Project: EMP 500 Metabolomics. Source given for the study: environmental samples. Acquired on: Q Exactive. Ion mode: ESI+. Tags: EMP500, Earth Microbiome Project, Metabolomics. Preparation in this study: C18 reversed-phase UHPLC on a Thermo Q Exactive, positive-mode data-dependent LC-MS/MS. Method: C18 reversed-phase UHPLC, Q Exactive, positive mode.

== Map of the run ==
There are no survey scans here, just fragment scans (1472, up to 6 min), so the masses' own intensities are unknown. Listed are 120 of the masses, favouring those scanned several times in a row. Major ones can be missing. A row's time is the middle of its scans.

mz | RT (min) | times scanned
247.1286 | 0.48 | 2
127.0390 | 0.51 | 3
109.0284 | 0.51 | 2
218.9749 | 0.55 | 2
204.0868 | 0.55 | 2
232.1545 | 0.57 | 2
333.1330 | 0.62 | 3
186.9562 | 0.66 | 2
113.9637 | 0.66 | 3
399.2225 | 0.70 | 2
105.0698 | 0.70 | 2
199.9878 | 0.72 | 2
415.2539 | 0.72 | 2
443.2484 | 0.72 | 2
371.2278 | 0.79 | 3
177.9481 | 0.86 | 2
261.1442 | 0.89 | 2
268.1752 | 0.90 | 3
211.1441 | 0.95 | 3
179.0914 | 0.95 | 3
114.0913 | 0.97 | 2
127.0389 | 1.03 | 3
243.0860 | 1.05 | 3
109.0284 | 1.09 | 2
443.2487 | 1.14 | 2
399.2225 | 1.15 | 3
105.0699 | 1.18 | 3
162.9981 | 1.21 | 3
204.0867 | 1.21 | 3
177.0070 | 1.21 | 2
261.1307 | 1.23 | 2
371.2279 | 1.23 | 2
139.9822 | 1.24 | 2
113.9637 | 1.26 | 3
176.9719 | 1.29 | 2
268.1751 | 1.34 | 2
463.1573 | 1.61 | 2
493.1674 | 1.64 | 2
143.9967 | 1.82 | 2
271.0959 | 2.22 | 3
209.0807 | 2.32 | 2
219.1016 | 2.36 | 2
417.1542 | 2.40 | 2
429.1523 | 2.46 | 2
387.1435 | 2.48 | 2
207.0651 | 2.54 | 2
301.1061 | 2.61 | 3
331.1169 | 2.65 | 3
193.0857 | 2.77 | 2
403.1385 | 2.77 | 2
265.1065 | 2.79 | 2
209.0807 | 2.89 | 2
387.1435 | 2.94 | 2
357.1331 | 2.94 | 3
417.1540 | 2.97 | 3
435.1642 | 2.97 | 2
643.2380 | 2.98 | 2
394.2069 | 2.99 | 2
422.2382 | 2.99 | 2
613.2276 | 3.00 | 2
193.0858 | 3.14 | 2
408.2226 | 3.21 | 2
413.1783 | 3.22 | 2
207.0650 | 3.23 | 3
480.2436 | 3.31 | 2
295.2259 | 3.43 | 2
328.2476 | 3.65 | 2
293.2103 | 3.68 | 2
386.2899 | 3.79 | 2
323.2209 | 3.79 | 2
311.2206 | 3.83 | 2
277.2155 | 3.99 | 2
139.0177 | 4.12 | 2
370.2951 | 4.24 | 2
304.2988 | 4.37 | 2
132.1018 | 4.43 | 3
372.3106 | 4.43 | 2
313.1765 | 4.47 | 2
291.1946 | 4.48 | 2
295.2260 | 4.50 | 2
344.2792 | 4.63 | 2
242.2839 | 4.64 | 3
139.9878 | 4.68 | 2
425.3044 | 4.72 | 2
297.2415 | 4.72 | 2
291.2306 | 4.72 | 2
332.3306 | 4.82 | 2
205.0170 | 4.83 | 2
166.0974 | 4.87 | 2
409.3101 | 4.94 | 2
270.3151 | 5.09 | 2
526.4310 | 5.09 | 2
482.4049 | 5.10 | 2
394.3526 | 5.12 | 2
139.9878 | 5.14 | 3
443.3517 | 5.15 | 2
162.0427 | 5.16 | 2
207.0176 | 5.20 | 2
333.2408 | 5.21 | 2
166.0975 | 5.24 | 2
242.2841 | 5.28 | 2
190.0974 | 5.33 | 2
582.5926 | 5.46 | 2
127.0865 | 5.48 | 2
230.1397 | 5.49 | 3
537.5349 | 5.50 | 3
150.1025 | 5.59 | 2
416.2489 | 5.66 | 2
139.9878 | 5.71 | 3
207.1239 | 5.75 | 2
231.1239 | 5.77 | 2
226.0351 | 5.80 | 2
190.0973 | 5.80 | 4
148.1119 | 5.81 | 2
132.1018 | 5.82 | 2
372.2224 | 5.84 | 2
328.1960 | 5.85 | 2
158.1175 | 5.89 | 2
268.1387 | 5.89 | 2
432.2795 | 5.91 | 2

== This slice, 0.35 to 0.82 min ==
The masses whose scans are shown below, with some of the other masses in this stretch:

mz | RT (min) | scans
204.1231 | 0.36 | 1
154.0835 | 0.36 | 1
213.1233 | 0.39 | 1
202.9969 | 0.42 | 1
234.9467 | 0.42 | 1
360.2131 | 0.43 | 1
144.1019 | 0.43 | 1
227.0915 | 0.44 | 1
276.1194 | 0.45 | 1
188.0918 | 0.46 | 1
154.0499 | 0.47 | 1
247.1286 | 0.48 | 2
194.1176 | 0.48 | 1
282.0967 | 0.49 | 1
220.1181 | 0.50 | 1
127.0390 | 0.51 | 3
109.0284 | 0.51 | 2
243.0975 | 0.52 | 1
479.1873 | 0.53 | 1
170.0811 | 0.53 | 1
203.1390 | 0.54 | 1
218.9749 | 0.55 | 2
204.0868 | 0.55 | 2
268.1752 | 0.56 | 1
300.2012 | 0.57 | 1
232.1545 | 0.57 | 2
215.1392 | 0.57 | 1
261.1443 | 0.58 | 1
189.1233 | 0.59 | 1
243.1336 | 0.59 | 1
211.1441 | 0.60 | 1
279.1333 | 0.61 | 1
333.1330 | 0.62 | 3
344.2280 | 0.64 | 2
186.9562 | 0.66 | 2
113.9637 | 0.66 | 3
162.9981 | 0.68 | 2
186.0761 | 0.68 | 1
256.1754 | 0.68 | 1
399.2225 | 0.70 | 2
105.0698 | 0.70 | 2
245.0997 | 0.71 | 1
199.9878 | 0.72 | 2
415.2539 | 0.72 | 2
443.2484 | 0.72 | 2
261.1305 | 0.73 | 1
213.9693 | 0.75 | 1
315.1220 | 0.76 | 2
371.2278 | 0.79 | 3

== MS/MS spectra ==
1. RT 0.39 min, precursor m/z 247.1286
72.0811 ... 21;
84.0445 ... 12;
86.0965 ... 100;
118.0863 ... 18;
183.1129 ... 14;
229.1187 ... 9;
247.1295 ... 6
Level 3: related to the [M+H]+ ion of gamma-Glutamylleucine, CC(C)CC(N=C(O)CCC(N)C(=O)O)C(=O)O, with -CH2 (-14.0157 Da). So [M+H]+ of C10H18N2O5. The link is tentative.
Peak assignments:
- m/z 72.0811 C4H10N+
- m/z 84.0445 C4H6NO+
- m/z 86.0965 C5H12N+
- m/z 118.0863 C5H12NO2+
- m/z 229.1187 C10H17N2O4+
- m/z 247.1295 C10H19N2O5+ precursor

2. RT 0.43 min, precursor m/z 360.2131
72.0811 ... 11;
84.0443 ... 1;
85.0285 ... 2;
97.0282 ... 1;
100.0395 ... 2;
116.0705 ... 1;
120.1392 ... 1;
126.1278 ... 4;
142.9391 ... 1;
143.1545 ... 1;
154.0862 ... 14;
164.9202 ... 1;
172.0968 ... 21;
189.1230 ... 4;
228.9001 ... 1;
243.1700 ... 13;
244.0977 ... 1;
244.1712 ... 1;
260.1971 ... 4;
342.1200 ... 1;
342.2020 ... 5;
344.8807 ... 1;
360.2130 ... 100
Composition C16H30N3O6+; not identified further. Estimated probability 0.99. Class: Carboxylic acids and derivatives.
Peak assignments:
- m/z 72.0811 C4H10N+
- m/z 84.0443 C4H6NO+
- m/z 85.0285 C4H5O2+
- m/z 97.0282 C5H5O2+
- m/z 100.0395 C4H6NO2+
- m/z 116.0705 C5H10NO2+
- m/z 126.1278 C8H16N+
- m/z 143.1545 C8H19N2+
- m/z 154.0862 C8H12NO2+
- m/z 172.0968 C8H14NO3+
- m/z 189.1230 C8H17N2O3+
- m/z 243.1700 C12H23N2O3+
- m/z 260.1971 C12H26N3O3+
- m/z 342.2020 C16H28N3O5+
- m/z 360.2130 C16H30N3O6+ precursor

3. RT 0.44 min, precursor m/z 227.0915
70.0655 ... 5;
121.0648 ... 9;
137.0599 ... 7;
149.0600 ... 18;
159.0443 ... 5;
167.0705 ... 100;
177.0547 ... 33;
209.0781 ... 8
Ion C11H15O5+, likely [M+H]+ of C11H14O5; structure open. Estimated probability 0.98.
Peak assignments:
- m/z 121.0648 C8H9O+
- m/z 137.0599 C8H9O2+
- m/z 149.0600 C9H9O2+
- m/z 159.0443 C10H7O2+
- m/z 167.0705 C9H11O3+
- m/z 177.0547 C10H9O3+

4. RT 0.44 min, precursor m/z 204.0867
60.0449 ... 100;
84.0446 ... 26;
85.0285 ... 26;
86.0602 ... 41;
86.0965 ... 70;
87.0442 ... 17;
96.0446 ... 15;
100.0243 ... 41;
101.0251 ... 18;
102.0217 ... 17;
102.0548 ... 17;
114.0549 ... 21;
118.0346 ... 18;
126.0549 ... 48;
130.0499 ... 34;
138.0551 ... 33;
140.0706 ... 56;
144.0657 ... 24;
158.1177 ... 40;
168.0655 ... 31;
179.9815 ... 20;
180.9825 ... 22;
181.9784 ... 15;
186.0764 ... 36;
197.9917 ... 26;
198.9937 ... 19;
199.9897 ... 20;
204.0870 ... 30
Composition C8H14NO5+; not identified further. Estimated probability 1.00.
Peak assignments:
- m/z 60.0449 C2H6NO+
- m/z 84.0446 C4H6NO+
- m/z 85.0285 C4H5O2+
- m/z 86.0602 C4H8NO+
- m/z 86.0965 C5H12N+
- m/z 87.0442 C4H7O2+
- m/z 96.0446 C5H6NO+
- m/z 102.0548 C4H8NO2+
- m/z 114.0549 C5H8NO2+
- m/z 126.0549 C6H8NO2+
- m/z 130.0499 C5H8NO3+
- m/z 138.0551 C7H8NO2+
- m/z 140.0706 C7H10NO2+
- m/z 144.0657 C6H10NO3+
- m/z 168.0655 C8H10NO3+
- m/z 186.0764 C8H12NO4+
- m/z 204.0870 C8H14NO5+ precursor

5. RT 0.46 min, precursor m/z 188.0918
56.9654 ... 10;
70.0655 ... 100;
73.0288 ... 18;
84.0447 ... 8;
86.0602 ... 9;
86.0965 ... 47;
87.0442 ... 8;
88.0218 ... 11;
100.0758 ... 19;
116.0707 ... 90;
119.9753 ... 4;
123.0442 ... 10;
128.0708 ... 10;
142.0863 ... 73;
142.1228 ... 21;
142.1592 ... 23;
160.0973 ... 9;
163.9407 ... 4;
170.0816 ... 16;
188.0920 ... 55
Ion C8H14NO4+, likely [M+H]+ of C8H13NO4; structure open. Estimated probability 0.93. Class: Carboxylic acids and derivatives.
Peak assignments:
- m/z 70.0655 C4H8N+
- m/z 73.0288 C3H5O2+
- m/z 84.0447 C4H6NO+
- m/z 86.0602 C4H8NO+
- m/z 86.0965 C5H12N+
- m/z 87.0442 C4H7O2+
- m/z 100.0758 C5H10NO+
- m/z 116.0707 C5H10NO2+
- m/z 123.0442 C7H7O2+
- m/z 128.0708 C6H10NO2+
- m/z 142.0863 C7H12NO2+
- m/z 160.0973 C7H14NO3+
- m/z 170.0816 C8H12NO3+
- m/z 188.0920 C8H14NO4+ precursor

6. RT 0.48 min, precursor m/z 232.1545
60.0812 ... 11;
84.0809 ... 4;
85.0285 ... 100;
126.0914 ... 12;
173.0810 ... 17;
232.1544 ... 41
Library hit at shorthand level: CAR 4:0 | C11H22NO4 | [M]+. Class: acylcarnitine.
Peak assignments:
- m/z 60.0812 C3H10N+
- m/z 85.0285 C4H5O2+
- m/z 173.0810 C8H13O4+
- m/z 232.1544 C11H22NO4+ precursor

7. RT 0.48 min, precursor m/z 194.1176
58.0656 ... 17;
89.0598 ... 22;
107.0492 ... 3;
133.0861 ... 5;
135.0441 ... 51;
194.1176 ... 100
Composition C11H16NO2+; not identified further. Estimated probability 1.00.
Possible structures for C11H16NO2 [M]+ (probability):
- (4-carboxyphenyl)methyl-trimethylazanium, C[N+](C)(C)Cc1ccc(C(=O)O)cc1, p=0.24
- other, p=0.76
Peak assignments:
- m/z 58.0656 C3H8N+
- m/z 107.0492 C7H7O+
- m/z 135.0441 C8H7O2+
- m/z 194.1176 C11H16NO2+ precursor

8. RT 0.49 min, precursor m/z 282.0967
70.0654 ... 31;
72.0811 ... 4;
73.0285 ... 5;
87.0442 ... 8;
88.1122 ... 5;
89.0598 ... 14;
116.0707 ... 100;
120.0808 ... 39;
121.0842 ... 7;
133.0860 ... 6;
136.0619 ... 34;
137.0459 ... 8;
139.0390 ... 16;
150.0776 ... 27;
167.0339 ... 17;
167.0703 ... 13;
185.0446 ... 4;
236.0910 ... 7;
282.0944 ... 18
Ion C13H16NO6+, likely [M+H]+ of C13H15NO6; structure open. Estimated probability 0.80.
Peak assignments:
- m/z 70.0654 C4H8N+
- m/z 72.0811 C4H10N+
- m/z 73.0285 C3H5O2+
- m/z 87.0442 C4H7O2+
- m/z 89.0598 C4H9O2+
- m/z 116.0707 C5H10NO2+
- m/z 120.0808 C8H10N+
- m/z 139.0390 C7H7O3+
- m/z 167.0339 C8H7O4+
- m/z 167.0703 C9H11O3+
- m/z 185.0446 C8H9O5+
- m/z 236.0910 C12H14NO4+
- m/z 282.0944 C13H16NO6+ precursor

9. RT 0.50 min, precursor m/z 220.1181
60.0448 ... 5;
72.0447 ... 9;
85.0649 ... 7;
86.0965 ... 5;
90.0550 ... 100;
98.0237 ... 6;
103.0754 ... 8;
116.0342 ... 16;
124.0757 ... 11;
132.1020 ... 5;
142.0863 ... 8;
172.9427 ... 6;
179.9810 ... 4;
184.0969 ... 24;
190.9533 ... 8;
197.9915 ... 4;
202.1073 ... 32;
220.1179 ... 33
Neutral formula C9H17NO5 ([M+H]+); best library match pantothenic acid, SMILES CC(C)(CO)C(O)C(=O)NCCC(=O)O. Compound class: Organooxygen compounds.
Peak assignments:
- m/z 72.0447 C3H6NO+
- m/z 85.0649 C5H9O+
- m/z 86.0965 C5H12N+
- m/z 90.0550 C3H8NO2+
- m/z 98.0237 C4H4NO2+
- m/z 103.0754 C5H11O2+
- m/z 116.0342 C4H6NO3+
- m/z 124.0757 C7H10NO+
- m/z 142.0863 C7H12NO2+
- m/z 184.0969 C9H14NO3+
- m/z 202.1073 C9H16NO4+
- m/z 220.1179 C9H18NO5+ precursor

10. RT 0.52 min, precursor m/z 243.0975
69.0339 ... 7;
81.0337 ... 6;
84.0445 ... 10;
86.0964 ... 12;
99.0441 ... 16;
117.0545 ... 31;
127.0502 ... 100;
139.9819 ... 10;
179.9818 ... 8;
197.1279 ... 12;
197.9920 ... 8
Formula C10H14N2O5, ion [M+H]+. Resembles Thymidine (n1(C2CC(O)C(CO)O2)cc(C)c(O)nc1=O) but not peak for peak; possibly an isomer.
Peak assignments:
- m/z 69.0339 C4H5O+
- m/z 81.0337 C5H5O+
- m/z 99.0441 C5H7O2+
- m/z 117.0545 C5H9O3+
- m/z 127.0502 C5H7N2O2+

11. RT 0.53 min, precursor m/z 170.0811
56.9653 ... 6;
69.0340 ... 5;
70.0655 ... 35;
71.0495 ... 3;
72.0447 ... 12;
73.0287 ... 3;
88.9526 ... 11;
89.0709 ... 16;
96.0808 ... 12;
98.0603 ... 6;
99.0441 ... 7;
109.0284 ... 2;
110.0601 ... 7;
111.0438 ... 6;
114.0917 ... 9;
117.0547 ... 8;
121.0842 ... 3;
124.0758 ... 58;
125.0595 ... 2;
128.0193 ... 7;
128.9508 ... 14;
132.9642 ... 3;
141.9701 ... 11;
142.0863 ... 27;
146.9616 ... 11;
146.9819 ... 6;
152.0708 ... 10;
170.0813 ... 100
Composition C8H12NO3+; not identified further. Estimated probability 0.97.
Peak assignments:
- m/z 69.0340 C4H5O+
- m/z 70.0655 C4H8N+
- m/z 71.0495 C4H7O+
- m/z 72.0447 C3H6NO+
- m/z 73.0287 C3H5O2+
- m/z 96.0808 C6H10N+
- m/z 98.0603 C5H8NO+
- m/z 99.0441 C5H7O2+
- m/z 109.0284 C6H5O2+
- m/z 110.0601 C6H8NO+
- m/z 111.0438 C6H7O2+
- m/z 114.0917 C6H12NO+
- m/z 117.0547 C5H9O3+
- m/z 124.0758 C7H10NO+
- m/z 125.0595 C7H9O2+
- m/z 142.0863 C7H12NO2+
- m/z 152.0708 C8H10NO2+
- m/z 170.0813 C8H12NO3+ precursor

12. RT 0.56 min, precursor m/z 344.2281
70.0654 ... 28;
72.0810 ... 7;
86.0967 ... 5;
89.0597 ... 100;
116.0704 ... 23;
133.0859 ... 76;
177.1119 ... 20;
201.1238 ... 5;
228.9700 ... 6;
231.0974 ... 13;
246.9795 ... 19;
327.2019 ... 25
Composition C14H34NO8+; not identified further. Estimated probability 1.00. Class: Organooxygen compounds.
Peak assignments:
- m/z 89.0597 C4H9O2+
- m/z 133.0859 C6H13O3+
- m/z 177.1119 C8H17O4+
- m/z 327.2019 C14H31O8+

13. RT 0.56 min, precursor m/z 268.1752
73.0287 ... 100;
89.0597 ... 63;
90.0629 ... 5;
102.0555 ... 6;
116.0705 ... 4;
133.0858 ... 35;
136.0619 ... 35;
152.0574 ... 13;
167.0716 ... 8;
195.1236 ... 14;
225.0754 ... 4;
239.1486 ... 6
Ion C11H26NO6+, likely [M+NH4]+ of C11H22O6; structure open. Estimated probability 0.95.
Possible structures for C11H22O6 [M+NH4]+ (probability):
- CCOCCOCCOCCOCCOC=O (in silico), p=0.10
- 3-[2-[2-[2-(2-hydroxyethoxy)ethoxy]ethoxy]ethoxy]propanal, O=CCCOCCOCCOCCOCCO, p=0.09
- 2-[2-[2-[2-(oxiran-2-ylmethoxy)ethoxy]ethoxy]ethoxy]ethanol, OCCOCCOCCOCCOCC1CO1, p=0.04
- other, p=0.77
Peak assignments:
- m/z 73.0287 C3H5O2+
- m/z 89.0597 C4H9O2+
- m/z 133.0858 C6H13O3+
- m/z 195.1236 C8H19O5+
- m/z 239.1486 C10H23O6+

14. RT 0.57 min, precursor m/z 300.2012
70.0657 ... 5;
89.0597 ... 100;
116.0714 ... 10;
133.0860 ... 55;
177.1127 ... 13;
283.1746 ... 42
[M+NH4]+ of C12H26O7: Hexaethylene glycol, OCCOCCOCCOCCOCCOCCO. Estimated probability 0.93.
Possible structures for C12H26O7 [M+NH4]+ (probability):
- Hexaethylene glycol, OCCOCCOCCOCCOCCOCCO, p=0.93
- other, p=0.07
Peak assignments:
- m/z 89.0597 C4H9O2+
- m/z 133.0860 C6H13O3+
- m/z 283.1746 C12H27O7+

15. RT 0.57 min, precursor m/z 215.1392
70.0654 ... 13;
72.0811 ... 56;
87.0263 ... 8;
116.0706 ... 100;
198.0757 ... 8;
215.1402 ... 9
[M+H]+, C10H18N2O3, CC(C)C(N)C(=O)N1CCCC1C(=O)O, Valylproline [level 2]. Class: Organic acids and derivatives > Carboxylic acids and derivatives.
Peak assignments:
- m/z 70.0654 C4H8N+ pyrrolinium (proline/pyrrolidine immonium)
- m/z 72.0811 C4H10N+ valine immonium
- m/z 116.0706 C5H10NO2+
- m/z 215.1402 C10H19N2O3+ precursor

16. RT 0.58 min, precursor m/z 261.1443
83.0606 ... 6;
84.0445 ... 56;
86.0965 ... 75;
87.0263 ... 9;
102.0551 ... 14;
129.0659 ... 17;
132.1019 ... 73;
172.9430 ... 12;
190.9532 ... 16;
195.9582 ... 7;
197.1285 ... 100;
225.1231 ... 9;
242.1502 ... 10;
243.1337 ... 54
Ion C11H21N2O5+, likely [M+H]+ of C11H20N2O5; structure open. Estimated probability 0.97. Class: Carboxylic acids and derivatives.
Possible structures for C11H20N2O5 [M+H]+ (probability):
- glutamylisoleucine, CCC(C)C(NC(=O)C(N)CCC(=O)O)C(=O)O, p=0.43
- Glu-Leu, CC(C)CC(NC(=O)C(N)CCC(=O)O)C(=O)O, p=0.03
- gamma-Glu-Ile, CCC(C)C(NC(=O)CCC(N)C(=O)O)C(=O)O, p=0.03
- other, p=0.51
Peak assignments:
- m/z 83.0606 C4H7N2+
- m/z 84.0445 C4H6NO+
- m/z 86.0965 C5H12N+
- m/z 102.0551 C4H8NO2+
- m/z 129.0659 C5H9N2O2+
- m/z 132.1019 C6H14NO2+
- m/z 197.1285 C10H17N2O2+
- m/z 225.1231 C11H17N2O3+
- m/z 243.1337 C11H19N2O4+

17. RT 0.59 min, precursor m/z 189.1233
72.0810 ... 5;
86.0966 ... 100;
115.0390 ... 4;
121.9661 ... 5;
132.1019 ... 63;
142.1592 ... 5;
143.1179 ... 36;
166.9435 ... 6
Ion C8H17N2O3+, likely [M+H]+ of C8H16N2O3; structure open. Estimated probability 0.95. Class: Carboxylic acids and derivatives.
Possible structures for C8H16N2O3 [M+H]+ (probability):
- Gly-Ile, CCC(C)C(NC(=O)CN)C(=O)O, p=0.15
- Gly-Leu, CC(C)CC(NC(=O)CN)C(=O)O, p=0.12
- other, p=0.73
Peak assignments:
- m/z 72.0810 C4H10N+
- m/z 86.0966 C5H12N+
- m/z 115.0390 C5H7O3+
- m/z 132.1019 C6H14NO2+
- m/z 143.1179 C7H15N2O+

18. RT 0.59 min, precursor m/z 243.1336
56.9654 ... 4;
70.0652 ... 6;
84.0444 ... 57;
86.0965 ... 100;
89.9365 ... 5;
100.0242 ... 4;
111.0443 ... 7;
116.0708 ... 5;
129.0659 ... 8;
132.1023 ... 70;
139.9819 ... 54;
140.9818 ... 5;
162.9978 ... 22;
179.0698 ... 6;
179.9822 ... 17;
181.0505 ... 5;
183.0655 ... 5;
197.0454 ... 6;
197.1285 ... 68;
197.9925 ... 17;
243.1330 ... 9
Elutes with scan 16, and the two masses fit one molecule, C11H20N2O5, as [M+H]+ there and [M+H-H2O]+ here. The ion is then C11H19N2O4+.
Possible structures for C11H18N2O4 [M+H]+ (probability):
- Pyroglutamylleucine, CC(C)CC(NC(=O)C1CCC(=O)N1)C(=O)O, p=0.22
- CC(C)CC1NC(=O)C(CCC(=O)O)NC1=O, p=0.06
- PyroglutamylIsoleucine, CCC(C)C(NC(=O)C1CCC(=O)N1)C(=O)O, p=0.03
- other, p=0.69
Peak assignments:
- m/z 70.0652 C4H8N+
- m/z 84.0444 C4H6NO+
- m/z 86.0965 C5H12N+
- m/z 111.0443 C6H7O2+
- m/z 116.0708 C5H10NO2+
- m/z 129.0659 C5H9N2O2+
- m/z 132.1023 C6H14NO2+
- m/z 179.0698 C10H11O3+
- m/z 183.0655 C9H11O4+
- m/z 197.1285 C10H17N2O2+
- m/z 243.1330 C11H19N2O4+ precursor

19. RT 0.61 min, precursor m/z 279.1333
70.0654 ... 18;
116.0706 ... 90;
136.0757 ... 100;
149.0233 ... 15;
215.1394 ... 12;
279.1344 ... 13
Neutral formula C14H18N2O4 ([M+H]+); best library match tyrosyl-proline, SMILES OC(=O)C1CCCN1C(=O)C(N)Cc1ccc(O)cc1. Stereochemistry is not determined. Belongs to Organic acids and derivatives / Carboxylic acids and derivatives.
Peak assignments:
- m/z 70.0654 C4H8N+ pyrrolinium (proline/pyrrolidine immonium)
- m/z 116.0706 C5H10NO2+
- m/z 136.0757 C8H10NO+ tyrosine immonium
- m/z 149.0233 C8H5O3+
- m/z 279.1344 C14H19N2O4+ precursor

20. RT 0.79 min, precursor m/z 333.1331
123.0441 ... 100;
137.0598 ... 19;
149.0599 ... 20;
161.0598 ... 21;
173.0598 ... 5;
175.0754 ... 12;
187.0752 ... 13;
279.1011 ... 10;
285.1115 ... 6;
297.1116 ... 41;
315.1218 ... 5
Ion C18H21O6+, likely [M+H]+ of C18H20O6; structure open. Estimated probability 0.97.
Peak assignments:
- m/z 123.0441 C7H7O2+
- m/z 137.0598 C8H9O2+
- m/z 149.0599 C9H9O2+
- m/z 161.0598 C10H9O2+
- m/z 173.0598 C11H9O2+
- m/z 175.0754 C11H11O2+
- m/z 187.0752 C12H11O2+
- m/z 279.1011 C18H15O3+
- m/z 285.1115 C17H17O4+
- m/z 297.1116 C18H17O4+
- m/z 315.1218 C18H19O5+

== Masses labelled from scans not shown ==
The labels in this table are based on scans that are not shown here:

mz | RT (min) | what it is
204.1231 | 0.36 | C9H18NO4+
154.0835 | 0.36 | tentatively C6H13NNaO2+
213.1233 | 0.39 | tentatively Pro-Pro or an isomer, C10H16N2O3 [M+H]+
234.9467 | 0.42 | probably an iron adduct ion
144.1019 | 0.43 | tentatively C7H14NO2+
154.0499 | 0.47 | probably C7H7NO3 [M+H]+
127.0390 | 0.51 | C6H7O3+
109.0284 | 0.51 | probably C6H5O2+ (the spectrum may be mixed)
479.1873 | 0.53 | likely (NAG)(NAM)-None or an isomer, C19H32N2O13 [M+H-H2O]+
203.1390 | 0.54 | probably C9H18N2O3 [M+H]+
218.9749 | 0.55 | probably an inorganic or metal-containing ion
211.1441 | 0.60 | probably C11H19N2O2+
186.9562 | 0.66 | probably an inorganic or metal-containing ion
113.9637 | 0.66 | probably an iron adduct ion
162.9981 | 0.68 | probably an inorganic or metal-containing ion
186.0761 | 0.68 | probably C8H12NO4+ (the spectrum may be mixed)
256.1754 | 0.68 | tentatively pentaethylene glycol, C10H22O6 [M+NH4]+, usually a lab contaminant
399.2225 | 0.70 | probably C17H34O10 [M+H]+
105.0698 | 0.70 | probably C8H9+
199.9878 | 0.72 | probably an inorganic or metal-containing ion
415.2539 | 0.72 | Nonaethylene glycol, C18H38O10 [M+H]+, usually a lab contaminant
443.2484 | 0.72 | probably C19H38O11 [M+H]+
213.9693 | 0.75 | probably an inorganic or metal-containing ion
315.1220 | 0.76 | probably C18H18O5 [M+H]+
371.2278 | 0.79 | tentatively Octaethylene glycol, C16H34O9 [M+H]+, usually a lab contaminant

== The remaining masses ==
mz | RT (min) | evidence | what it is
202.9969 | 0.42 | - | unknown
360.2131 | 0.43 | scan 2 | C16H30N3O6+
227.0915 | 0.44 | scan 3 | probably C11H14O5 [M+H]+
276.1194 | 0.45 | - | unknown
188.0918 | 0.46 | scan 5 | probably C8H13NO4 [M+H]+
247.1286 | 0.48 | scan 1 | probably C10H18N2O5 [M+H]+
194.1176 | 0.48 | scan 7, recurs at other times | C11H16NO2+ (perhaps background, or a peak's tail)
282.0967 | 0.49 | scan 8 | probably C13H15NO6 [M+H]+
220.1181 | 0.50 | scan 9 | putatively pantothenic acid, C9H17NO5 [M+H]+
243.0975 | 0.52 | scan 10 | tentatively Thymidine or an isomer, C10H14N2O5 [M+H]+
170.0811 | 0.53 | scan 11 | C8H12NO3+
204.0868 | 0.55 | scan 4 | C8H14NO5+
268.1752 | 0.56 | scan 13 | probably C11H22O6 [M+NH4]+
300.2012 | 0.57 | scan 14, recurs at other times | Hexaethylene glycol, C12H26O7 [M+NH4]+, usually a lab contaminant (perhaps background, or a peak's tail)
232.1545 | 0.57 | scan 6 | putatively CAR 4:0, C11H22NO4 [M]+
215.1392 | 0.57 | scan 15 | putatively Valylproline, C10H18N2O3 [M+H]+
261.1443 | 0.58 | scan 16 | probably C11H20N2O5 [M+H]+
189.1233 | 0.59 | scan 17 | probably C8H16N2O3 [M+H]+
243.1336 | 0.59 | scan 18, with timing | probably [M+H-H2O]+ of the molecule that gives 261.1443 (C11H20N2O5)
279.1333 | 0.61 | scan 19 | putatively tyrosyl-proline, C14H18N2O4 [M+H]+
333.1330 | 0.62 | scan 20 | probably C18H20O6 [M+H]+
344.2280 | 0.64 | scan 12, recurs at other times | C14H34NO8+ (perhaps background, or a peak's tail)
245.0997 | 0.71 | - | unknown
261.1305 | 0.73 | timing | probably [M+Na]+ of the molecule that gives 256.1754 (tentatively pentaethylene glycol), usually a lab contaminant

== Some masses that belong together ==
- At 0.58 min, 2 masses probably come from one molecule, C11H20N2O5: 261.1443 [M+H]+ and 243.1336 [M+H-H2O]+.
- At 0.68 min, 2 masses probably come from one molecule, tentatively pentaethylene glycol (C10H22O6), usually a lab contaminant: 256.1754 [M+NH4]+ and 261.1305 [M+Na]+.